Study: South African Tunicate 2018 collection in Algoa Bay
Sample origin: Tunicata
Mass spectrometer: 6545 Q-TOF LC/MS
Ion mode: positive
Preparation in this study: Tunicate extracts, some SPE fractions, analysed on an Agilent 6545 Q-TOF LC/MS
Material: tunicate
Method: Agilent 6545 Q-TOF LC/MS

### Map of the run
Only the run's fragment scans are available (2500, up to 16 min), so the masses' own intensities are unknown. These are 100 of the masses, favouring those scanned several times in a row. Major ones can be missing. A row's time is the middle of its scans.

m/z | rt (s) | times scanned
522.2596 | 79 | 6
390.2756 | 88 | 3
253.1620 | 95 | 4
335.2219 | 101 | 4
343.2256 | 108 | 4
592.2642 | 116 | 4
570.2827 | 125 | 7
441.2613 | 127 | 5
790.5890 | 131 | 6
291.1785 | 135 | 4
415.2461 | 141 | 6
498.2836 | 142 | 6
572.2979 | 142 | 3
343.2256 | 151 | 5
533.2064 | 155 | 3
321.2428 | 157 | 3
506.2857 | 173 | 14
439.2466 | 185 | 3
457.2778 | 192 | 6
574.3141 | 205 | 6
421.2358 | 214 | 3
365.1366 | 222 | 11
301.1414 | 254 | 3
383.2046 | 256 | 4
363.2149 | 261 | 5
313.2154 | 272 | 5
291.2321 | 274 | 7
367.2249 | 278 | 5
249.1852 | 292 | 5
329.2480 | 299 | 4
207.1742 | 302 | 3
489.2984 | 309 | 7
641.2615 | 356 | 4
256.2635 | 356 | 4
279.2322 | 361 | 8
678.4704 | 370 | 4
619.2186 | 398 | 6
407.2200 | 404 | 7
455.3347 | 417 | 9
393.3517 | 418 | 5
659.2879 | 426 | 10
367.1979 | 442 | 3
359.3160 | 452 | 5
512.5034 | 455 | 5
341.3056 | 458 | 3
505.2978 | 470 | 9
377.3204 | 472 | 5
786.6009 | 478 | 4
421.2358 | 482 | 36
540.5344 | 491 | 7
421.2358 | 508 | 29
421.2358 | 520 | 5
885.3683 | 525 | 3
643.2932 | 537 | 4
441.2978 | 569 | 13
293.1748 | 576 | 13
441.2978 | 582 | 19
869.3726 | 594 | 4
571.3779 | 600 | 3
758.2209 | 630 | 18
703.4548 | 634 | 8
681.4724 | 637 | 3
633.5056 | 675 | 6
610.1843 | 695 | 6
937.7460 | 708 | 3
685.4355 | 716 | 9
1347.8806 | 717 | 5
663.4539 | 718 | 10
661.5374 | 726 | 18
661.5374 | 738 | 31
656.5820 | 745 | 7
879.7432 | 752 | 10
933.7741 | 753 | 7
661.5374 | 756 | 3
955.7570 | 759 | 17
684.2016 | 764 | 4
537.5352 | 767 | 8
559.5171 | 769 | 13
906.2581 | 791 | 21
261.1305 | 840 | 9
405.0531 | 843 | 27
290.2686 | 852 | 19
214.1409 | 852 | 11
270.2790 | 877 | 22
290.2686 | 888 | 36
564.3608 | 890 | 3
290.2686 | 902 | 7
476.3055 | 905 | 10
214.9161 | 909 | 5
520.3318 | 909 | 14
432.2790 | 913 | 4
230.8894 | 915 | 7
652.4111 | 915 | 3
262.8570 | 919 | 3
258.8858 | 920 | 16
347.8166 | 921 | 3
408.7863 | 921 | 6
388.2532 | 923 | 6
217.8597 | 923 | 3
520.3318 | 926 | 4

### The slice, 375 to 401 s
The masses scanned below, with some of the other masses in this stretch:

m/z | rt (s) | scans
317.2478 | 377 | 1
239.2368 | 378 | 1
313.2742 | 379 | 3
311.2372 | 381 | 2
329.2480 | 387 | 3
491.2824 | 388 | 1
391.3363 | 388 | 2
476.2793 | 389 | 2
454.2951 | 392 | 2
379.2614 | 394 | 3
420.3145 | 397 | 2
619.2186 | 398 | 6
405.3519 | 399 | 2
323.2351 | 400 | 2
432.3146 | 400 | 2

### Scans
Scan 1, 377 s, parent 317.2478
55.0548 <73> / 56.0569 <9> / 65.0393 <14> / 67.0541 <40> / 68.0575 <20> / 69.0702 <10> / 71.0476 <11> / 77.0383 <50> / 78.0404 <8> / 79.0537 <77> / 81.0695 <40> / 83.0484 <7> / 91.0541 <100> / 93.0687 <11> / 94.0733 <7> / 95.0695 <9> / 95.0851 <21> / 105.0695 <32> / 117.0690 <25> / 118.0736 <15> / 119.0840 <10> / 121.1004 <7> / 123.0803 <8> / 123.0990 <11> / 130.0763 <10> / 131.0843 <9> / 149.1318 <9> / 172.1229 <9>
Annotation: C21H33O2+; most likely C21H32O2 as [M+H]+. No structure assigned. Estimated probability 0.89.
Assigned peaks: 55.0548 C4H7+; 65.0393 C5H5+; 67.0541 C5H7+; 69.0702 C5H9+; 77.0383 C6H5+; 79.0537 C6H7+; 81.0695 C6H9+; 83.0484 C5H7O+; 91.0541 C7H7+; 95.0851 C7H11+; 105.0695 C8H9+; 117.0690 C9H9+; 121.1004 C9H13+; 123.0803 C8H11O+; 149.1318 C11H17+

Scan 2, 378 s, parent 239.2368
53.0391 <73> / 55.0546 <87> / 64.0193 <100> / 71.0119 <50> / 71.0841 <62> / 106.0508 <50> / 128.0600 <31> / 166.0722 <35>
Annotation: Ion formula C16H31O+; adduct and structure open. A better scan would help confirm this. Much of the strong signal is not assigned to this ion.

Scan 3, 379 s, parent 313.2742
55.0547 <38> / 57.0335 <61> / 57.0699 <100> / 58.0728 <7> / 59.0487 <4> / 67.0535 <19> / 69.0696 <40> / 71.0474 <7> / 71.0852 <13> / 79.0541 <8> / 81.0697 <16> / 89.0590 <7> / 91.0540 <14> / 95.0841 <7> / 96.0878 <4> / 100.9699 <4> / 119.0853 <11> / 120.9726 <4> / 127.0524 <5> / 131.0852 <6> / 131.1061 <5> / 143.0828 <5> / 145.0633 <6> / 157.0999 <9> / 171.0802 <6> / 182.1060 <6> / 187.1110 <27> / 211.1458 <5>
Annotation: Ion formula C19H37O3+; adduct and structure open. Estimated probability 1.00.
Assigned peaks: 55.0547 C4H7+; 57.0335 C3H5O+; 57.0699 C4H9+; 59.0487 C3H7O+; 67.0535 C5H7+; 69.0696 C5H9+; 71.0852 C5H11+; 79.0541 C6H7+; 81.0697 C6H9+; 91.0540 C7H7+; 119.0853 C9H11+; 131.0852 C10H11+; 131.1061 C7H15O2+
Candidates for C19H36O3 [M+H]+, with the chance of each: Glycidyl Palmitate, CCCCCCCCCCCCCCCC(=O)OCC1CO1 0.09; not listed 0.91

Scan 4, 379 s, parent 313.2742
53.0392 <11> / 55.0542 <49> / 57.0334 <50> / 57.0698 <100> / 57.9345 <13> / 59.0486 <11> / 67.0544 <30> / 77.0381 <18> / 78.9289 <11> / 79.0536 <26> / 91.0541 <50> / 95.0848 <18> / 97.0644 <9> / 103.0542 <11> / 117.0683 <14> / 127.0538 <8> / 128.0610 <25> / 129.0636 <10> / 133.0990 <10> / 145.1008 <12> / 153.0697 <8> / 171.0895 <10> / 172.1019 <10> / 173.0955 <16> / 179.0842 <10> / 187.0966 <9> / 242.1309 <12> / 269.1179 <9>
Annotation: Ion formula C19H37O3+; adduct and structure open. Estimated probability 0.97.
Assigned peaks: 53.0392 C4H5+; 55.0542 C4H7+; 57.0334 C3H5O+; 57.0698 C4H9+; 59.0486 C3H7O+; 67.0544 C5H7+; 77.0381 C6H5+; 79.0536 C6H7+; 91.0541 C7H7+; 95.0848 C7H11+; 97.0644 C6H9O+; 103.0542 C8H7+; 145.1008 C11H13+

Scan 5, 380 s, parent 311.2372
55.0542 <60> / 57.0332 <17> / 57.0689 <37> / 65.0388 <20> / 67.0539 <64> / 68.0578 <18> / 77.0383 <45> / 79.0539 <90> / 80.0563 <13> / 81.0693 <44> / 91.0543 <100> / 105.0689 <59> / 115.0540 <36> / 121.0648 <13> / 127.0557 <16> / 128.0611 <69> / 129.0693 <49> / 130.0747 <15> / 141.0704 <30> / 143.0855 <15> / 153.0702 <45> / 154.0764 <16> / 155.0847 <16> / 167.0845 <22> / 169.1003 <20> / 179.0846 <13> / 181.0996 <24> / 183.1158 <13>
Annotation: Tentative composition C22H31O+. Estimated probability 0.57.
Assigned peaks: 55.0542 C4H7+; 57.0332 C3H5O+; 57.0689 C4H9+; 65.0388 C5H5+; 67.0539 C5H7+; 77.0383 C6H5+; 79.0539 C6H7+; 81.0693 C6H9+; 91.0543 C7H7+; 105.0689 C8H9+; 115.0540 C9H7+; 121.0648 C8H9O+; 128.0611 C10H8+•; 129.0693 C10H9+; 141.0704 C11H9+; 143.0855 C11H11+; 153.0702 C12H9+; 155.0847 C12H11+; 167.0845 C13H11+; 169.1003 C13H13+; 183.1158 C14H15+

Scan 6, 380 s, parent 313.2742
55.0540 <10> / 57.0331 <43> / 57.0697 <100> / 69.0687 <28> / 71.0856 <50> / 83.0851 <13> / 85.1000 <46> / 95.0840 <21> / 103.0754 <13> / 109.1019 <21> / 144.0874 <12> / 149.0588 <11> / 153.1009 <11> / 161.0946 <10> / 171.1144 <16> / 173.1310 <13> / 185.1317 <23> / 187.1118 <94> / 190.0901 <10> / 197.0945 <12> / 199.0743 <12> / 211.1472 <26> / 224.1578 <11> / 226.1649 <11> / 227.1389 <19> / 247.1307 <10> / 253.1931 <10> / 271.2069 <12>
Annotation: Ion formula C19H37O3+; adduct and structure open.

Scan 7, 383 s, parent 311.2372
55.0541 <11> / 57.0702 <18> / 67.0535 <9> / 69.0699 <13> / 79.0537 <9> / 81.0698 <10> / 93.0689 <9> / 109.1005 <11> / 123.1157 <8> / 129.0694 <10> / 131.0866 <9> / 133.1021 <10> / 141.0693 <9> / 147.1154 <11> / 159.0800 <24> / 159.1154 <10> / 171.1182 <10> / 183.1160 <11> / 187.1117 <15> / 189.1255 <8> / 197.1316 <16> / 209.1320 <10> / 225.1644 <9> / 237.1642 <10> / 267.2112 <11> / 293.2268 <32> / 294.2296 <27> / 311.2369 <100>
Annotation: Tentative composition C22H31O+. Estimated probability 0.88. Likely class: Steroids and steroid derivatives.
Assigned peaks: 55.0541 C4H7+; 57.0702 C4H9+; 67.0535 C5H7+; 69.0699 C5H9+; 79.0537 C6H7+; 81.0698 C6H9+; 93.0689 C7H9+; 109.1005 C8H13+; 129.0694 C10H9+; 141.0693 C11H9+; 159.0800 C11H11O+; 183.1160 C14H15+; 187.1117 C13H15O+; 197.1316 C15H17+; 209.1320 C16H17+; 225.1644 C17H21+ (loss of C5H10O); 237.1642 C18H21+ (loss of C4H10O); 267.2112 C20H27+ (loss of C2H4O); 293.2268 C22H29+ (loss of H2O); 311.2369 precursor
Candidates for C22H30O [M+H]+, with the chance of each: Desogestrel, C#CC1(O)CCC2C3CCC4=CCCCC4C3C(=C)CC21CC 0.50; not listed 0.50

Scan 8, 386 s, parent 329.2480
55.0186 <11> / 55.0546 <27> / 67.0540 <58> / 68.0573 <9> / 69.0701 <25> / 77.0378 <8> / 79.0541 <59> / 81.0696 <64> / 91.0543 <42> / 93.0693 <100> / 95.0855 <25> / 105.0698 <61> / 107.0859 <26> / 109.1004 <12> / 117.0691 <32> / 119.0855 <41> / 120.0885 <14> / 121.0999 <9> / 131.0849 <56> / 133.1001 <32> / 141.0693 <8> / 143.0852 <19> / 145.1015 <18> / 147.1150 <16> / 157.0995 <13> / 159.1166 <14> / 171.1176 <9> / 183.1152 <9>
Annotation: Ion formula C22H33O2+; adduct and structure open. Estimated probability 1.00. Likely class: Fatty Acyls.
Assigned peaks: 55.0186 C3H3O+; 55.0546 C4H7+; 67.0540 C5H7+; 69.0701 C5H9+; 77.0378 C6H5+; 79.0541 C6H7+; 81.0696 C6H9+; 91.0543 C7H7+; 93.0693 C7H9+; 95.0855 C7H11+; 105.0698 C8H9+; 107.0859 C8H11+; 109.1004 C8H13+; 117.0691 C9H9+; 119.0855 C9H11+; 131.0849 C10H11+; 133.1001 C10H13+; 141.0693 C11H9+; 143.0852 C11H11+; 145.1015 C11H13+; 159.1166 C12H15+; 171.1176 C13H15+

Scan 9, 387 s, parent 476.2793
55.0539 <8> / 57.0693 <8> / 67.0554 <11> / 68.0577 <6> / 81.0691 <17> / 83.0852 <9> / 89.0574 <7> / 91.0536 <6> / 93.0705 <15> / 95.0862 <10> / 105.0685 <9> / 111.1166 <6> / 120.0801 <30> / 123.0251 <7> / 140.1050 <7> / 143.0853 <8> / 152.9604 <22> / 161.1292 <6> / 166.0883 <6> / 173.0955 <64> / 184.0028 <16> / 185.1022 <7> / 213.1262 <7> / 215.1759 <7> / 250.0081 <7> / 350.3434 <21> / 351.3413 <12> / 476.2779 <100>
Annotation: Low-mass fragments fit 143.0853 C11H11+, 120.0801 C8H10N+, 111.1166 C8H15+, 95.0862 C7H11+, 93.0705 C7H9+, 91.0536 C7H7+, 83.0852 C6H11+, 81.0691 C6H9+, 57.0693 C4H9+, 55.0539 C4H7+. Formula: undetermined. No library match.

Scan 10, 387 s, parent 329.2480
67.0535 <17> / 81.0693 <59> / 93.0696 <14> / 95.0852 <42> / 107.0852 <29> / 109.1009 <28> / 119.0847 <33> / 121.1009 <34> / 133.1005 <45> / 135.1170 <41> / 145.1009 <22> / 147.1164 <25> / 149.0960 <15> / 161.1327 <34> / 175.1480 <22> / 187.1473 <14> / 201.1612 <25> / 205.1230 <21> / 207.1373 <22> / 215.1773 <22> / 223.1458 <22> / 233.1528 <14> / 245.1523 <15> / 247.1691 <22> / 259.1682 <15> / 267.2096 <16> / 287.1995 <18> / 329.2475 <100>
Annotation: Ion formula C22H33O2+; adduct and structure open. Estimated probability 1.00.
Assigned peaks: 67.0535 C5H7+; 81.0693 C6H9+; 93.0696 C7H9+; 95.0852 C7H11+; 107.0852 C8H11+; 109.1009 C8H13+; 119.0847 C9H11+; 121.1009 C9H13+; 133.1005 C10H13+; 135.1170 C10H15+; 145.1009 C11H13+; 147.1164 C11H15+; 149.0960 C10H13O+; 161.1327 C12H17+; 175.1480 C13H19+; 187.1473 C14H19+; 205.1230 C13H17O2+; 207.1373 C13H19O2+; 233.1528 C15H21O2+ (loss of C7H12); 245.1523 C16H21O2+ (loss of C6H12); 247.1691 C16H23O2+ (loss of C6H10); 259.1682 C17H23O2+ (loss of C5H10); 267.2096 C20H27+ (loss of C2H6O2); 287.1995 C19H27O2+ (loss of C3H6); 329.2475 precursor

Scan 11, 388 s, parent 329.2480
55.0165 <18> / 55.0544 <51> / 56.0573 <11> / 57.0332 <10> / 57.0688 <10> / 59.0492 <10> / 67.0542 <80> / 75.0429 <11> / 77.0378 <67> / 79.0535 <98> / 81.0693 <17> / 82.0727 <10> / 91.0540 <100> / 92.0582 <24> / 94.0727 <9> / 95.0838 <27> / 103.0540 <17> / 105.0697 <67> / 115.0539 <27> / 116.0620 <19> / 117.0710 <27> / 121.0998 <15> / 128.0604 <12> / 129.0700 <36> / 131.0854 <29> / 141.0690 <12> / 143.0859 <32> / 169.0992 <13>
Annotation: Ion formula C22H33O2+; adduct and structure open. Estimated probability 1.00.
Assigned peaks: 55.0544 C4H7+; 57.0332 C3H5O+; 59.0492 C3H7O+; 67.0542 C5H7+; 77.0378 C6H5+; 79.0535 C6H7+; 81.0693 C6H9+; 91.0540 C7H7+; 103.0540 C8H7+; 105.0697 C8H9+; 115.0539 C9H7+; 116.0620 C9H8+•; 129.0700 C10H9+; 131.0854 C10H11+; 141.0690 C11H9+; 143.0859 C11H11+

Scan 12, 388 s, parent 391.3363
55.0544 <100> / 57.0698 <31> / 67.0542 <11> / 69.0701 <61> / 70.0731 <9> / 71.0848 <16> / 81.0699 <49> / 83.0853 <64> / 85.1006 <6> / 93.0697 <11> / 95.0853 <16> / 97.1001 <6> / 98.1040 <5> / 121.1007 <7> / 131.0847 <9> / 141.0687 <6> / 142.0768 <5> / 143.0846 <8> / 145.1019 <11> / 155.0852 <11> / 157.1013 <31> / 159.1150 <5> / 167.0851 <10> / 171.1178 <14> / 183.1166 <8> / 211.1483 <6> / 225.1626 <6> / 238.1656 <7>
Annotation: Tentative composition C29H43+. A better scan would help confirm this. Estimated probability 0.69.
Assigned peaks: 55.0544 C4H7+; 57.0698 C4H9+; 67.0542 C5H7+; 69.0701 C5H9+; 71.0848 C5H11+; 81.0699 C6H9+; 83.0853 C6H11+; 85.1006 C6H13+; 93.0697 C7H9+; 95.0853 C7H11+; 121.1007 C9H13+; 131.0847 C10H11+; 143.0846 C11H11+; 145.1019 C11H13+; 155.0852 C12H11+; 157.1013 C12H13+; 167.0851 C13H11+; 183.1166 C14H15+; 211.1483 C16H19+; 225.1626 C17H21+

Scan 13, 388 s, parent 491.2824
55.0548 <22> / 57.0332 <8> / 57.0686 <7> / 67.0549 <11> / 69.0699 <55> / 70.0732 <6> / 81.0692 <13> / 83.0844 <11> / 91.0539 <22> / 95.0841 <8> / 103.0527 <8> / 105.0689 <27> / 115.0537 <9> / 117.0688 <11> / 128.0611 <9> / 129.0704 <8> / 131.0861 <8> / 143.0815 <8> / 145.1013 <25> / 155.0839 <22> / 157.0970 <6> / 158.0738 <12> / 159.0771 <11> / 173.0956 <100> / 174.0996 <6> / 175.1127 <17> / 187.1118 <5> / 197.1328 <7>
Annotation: Low-mass fragments fit 145.1013 C11H13+, 143.0815 C6H11N2O2+, 131.0861 C10H11+, 129.0704 C10H9+, 115.0537 C9H7+, 105.0689 C8H9+, 91.0539 C7H7+, 81.0692 C6H9+, 69.0699 C5H9+, 67.0549 C5H7+, 57.0332 C3H5O+, 55.0548 C4H7+. Formula: undetermined. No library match.

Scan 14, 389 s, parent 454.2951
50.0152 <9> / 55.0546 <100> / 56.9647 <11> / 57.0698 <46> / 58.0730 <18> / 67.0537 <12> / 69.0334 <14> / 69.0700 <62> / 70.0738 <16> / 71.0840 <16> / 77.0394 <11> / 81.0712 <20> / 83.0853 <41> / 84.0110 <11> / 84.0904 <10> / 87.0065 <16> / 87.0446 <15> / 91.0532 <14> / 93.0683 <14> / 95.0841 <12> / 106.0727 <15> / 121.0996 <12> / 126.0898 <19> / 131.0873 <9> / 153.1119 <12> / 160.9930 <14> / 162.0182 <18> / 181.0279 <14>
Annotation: Tentative composition C28H40NO4+. Estimated probability 0.79.
Assigned peaks: 55.0546 C4H7+; 57.0698 C4H9+; 67.0537 C5H7+; 69.0334 C4H5O+; 69.0700 C5H9+; 77.0394 C6H5+; 83.0853 C6H11+; 87.0446 C4H7O2+; 91.0532 C7H7+

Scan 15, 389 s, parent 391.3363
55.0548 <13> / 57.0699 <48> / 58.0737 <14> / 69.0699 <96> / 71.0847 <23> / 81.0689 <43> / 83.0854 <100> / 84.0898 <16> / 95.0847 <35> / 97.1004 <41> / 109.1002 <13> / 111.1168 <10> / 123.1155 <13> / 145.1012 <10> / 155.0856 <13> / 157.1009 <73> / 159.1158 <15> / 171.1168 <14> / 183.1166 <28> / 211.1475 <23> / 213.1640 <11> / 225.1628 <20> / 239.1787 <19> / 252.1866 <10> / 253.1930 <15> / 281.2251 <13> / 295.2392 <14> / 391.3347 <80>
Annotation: Tentative composition C29H43+. Estimated probability 0.71.
Assigned peaks: 55.0548 C4H7+; 57.0699 C4H9+; 69.0699 C5H9+; 71.0847 C5H11+; 81.0689 C6H9+; 83.0854 C6H11+; 95.0847 C7H11+; 97.1004 C7H13+; 109.1002 C8H13+; 111.1168 C8H15+; 145.1012 C11H13+; 155.0856 C12H11+; 157.1009 C12H13+; 159.1158 C12H15+; 171.1168 C13H15+; 183.1166 C14H15+; 211.1475 C16H19+; 213.1640 C16H21+; 225.1628 C17H21+; 239.1787 C18H23+; 252.1866 C19H24+•; 281.2251 C21H29+; 391.3347 precursor
Candidates for C29H42 [M+H]+, with the chance of each: CCC(C=CC(C)C1CCC2C3=C(CCC21C)C1(C)CC=CC=C1C=C3)C(C)C 0.10; not listed 0.90

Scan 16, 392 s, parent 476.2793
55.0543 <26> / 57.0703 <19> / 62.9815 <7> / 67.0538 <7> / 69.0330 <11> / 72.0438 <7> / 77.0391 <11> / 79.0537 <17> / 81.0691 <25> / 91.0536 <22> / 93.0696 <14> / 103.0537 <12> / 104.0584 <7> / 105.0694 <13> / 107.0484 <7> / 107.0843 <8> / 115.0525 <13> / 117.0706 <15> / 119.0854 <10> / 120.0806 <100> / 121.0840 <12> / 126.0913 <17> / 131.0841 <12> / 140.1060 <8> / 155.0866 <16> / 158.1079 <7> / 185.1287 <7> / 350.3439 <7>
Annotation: Low-mass fragments fit 120.0806 C8H10N+, 119.0854 C9H11+, 117.0706 C9H9+, 105.0694 C8H9+, 103.0537 C8H7+, 93.0696 C7H9+, 91.0536 C7H7+, 81.0691 C6H9+, 79.0537 C6H7+, 77.0391 C6H5+, 72.0438 C3H6NO+, 67.0538 C5H7+, 57.0703 C4H9+, 55.0543 C4H7+. Formula: undetermined. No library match.

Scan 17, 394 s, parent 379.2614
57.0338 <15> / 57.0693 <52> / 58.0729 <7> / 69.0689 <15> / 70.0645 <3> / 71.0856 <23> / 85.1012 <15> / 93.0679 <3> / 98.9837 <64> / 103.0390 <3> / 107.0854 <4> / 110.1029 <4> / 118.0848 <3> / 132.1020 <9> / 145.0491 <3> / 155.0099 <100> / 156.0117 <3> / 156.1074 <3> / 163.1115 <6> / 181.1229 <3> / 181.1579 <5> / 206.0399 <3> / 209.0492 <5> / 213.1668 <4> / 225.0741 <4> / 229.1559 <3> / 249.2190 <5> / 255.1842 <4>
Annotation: C19H40O5P+; most likely C19H39O5P as [M+H]+. No structure assigned. Estimated probability 0.93.
Assigned peaks: 57.0338 C3H5O+; 57.0693 C4H9+; 69.0689 C5H9+; 71.0856 C5H11+; 85.1012 C6H13+; 98.9837 H4O4P+; 155.0099 C3H8O5P+; 163.1115 C11H15O+; 181.1579 C12H21O+

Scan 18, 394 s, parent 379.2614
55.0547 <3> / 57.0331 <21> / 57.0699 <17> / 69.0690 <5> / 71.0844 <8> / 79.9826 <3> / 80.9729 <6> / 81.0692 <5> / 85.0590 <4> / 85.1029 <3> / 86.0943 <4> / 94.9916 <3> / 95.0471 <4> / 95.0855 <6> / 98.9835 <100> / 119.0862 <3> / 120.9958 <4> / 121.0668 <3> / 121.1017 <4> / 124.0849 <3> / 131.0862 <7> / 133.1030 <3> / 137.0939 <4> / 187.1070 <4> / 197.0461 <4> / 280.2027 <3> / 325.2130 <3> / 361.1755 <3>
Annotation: Tentative composition C19H40O5P+. Estimated probability 0.54.
Assigned peaks: 57.0331 C3H5O+; 57.0699 C4H9+; 69.0690 C5H9+; 80.9729 H2O3P+; 81.0692 C6H9+; 95.0855 C7H11+; 98.9835 H4O4P+; 131.0862 C10H11+
Candidates, with the chance of each: bis(2-ethylhexoxy)phosphoryl propanoate, CCCCC(CC)COP(=O)(OCC(CC)CCCC)OC(=O)CC as [M+H]+ 0.15; 2,3-dihydroxypropyl bis(2-ethylhexyl) phosphate, CCCCC(CC)COP(=O)(OCC(O)CO)OCC(CC)CCCC as [M+H-H2O]+ 0.05; not listed 0.80

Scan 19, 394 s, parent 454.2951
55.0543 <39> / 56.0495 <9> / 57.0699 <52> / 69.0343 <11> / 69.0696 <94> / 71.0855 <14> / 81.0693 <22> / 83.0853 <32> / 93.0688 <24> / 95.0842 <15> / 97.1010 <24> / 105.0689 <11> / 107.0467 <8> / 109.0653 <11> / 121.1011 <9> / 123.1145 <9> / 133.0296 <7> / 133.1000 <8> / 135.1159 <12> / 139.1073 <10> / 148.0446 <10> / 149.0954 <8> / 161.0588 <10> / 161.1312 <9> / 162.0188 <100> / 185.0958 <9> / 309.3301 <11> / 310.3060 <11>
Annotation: Tentative composition C28H40NO4+. Estimated probability 0.56.
Assigned peaks: 55.0543 C4H7+; 56.0495 C3H6N+; 57.0699 C4H9+; 69.0343 C4H5O+; 69.0696 C5H9+; 71.0855 C5H11+; 81.0693 C6H9+; 83.0853 C6H11+; 97.1010 C7H13+; 105.0689 C8H9+; 109.0653 C7H9O+; 121.1011 C9H13+; 135.1159 C10H15+; 149.0954 C10H13O+; 161.0588 C10H9O2+; 185.0958 C13H13O+

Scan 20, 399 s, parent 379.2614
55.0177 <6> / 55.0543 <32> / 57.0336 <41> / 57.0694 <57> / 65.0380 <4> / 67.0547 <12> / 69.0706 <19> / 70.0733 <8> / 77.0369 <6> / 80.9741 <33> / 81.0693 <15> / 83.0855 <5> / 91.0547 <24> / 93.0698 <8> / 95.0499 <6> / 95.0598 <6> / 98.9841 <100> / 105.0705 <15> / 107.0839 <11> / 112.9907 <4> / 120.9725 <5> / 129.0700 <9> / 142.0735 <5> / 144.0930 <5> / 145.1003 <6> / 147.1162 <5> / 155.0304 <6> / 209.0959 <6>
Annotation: C19H40O5P+; most likely C19H39O5P as [M+H]+. No structure assigned. A better scan would help confirm this. Estimated probability 0.88.
Assigned peaks: 55.0177 C3H3O+; 55.0543 C4H7+; 57.0336 C3H5O+; 57.0694 C4H9+; 65.0380 C5H5+; 67.0547 C5H7+; 69.0706 C5H9+; 80.9741 H2O3P+; 81.0693 C6H9+; 83.0855 C6H11+; 91.0547 C7H7+; 93.0698 C7H9+; 95.0499 C6H7O+; 98.9841 H4O4P+; 105.0705 C8H9+; 129.0700 C10H9+; 145.1003 C11H13+; 147.1162 C11H15+

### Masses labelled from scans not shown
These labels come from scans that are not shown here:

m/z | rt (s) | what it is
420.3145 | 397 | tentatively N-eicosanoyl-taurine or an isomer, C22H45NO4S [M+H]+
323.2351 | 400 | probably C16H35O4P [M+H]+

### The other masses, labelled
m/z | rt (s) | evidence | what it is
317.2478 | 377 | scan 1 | probably C21H32O2 [M+H]+
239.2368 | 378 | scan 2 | probably C16H31O+ (the spectrum may be mixed)
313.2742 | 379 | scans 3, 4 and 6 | C19H37O3+
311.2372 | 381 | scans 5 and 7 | tentatively C22H31O+
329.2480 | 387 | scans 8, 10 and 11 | C22H33O2+
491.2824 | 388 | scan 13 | no label
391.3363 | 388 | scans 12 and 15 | tentatively C29H43+
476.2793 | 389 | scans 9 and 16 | no label
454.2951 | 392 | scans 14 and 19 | tentatively C28H40NO4+
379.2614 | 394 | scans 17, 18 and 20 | probably C19H39O5P [M+H]+
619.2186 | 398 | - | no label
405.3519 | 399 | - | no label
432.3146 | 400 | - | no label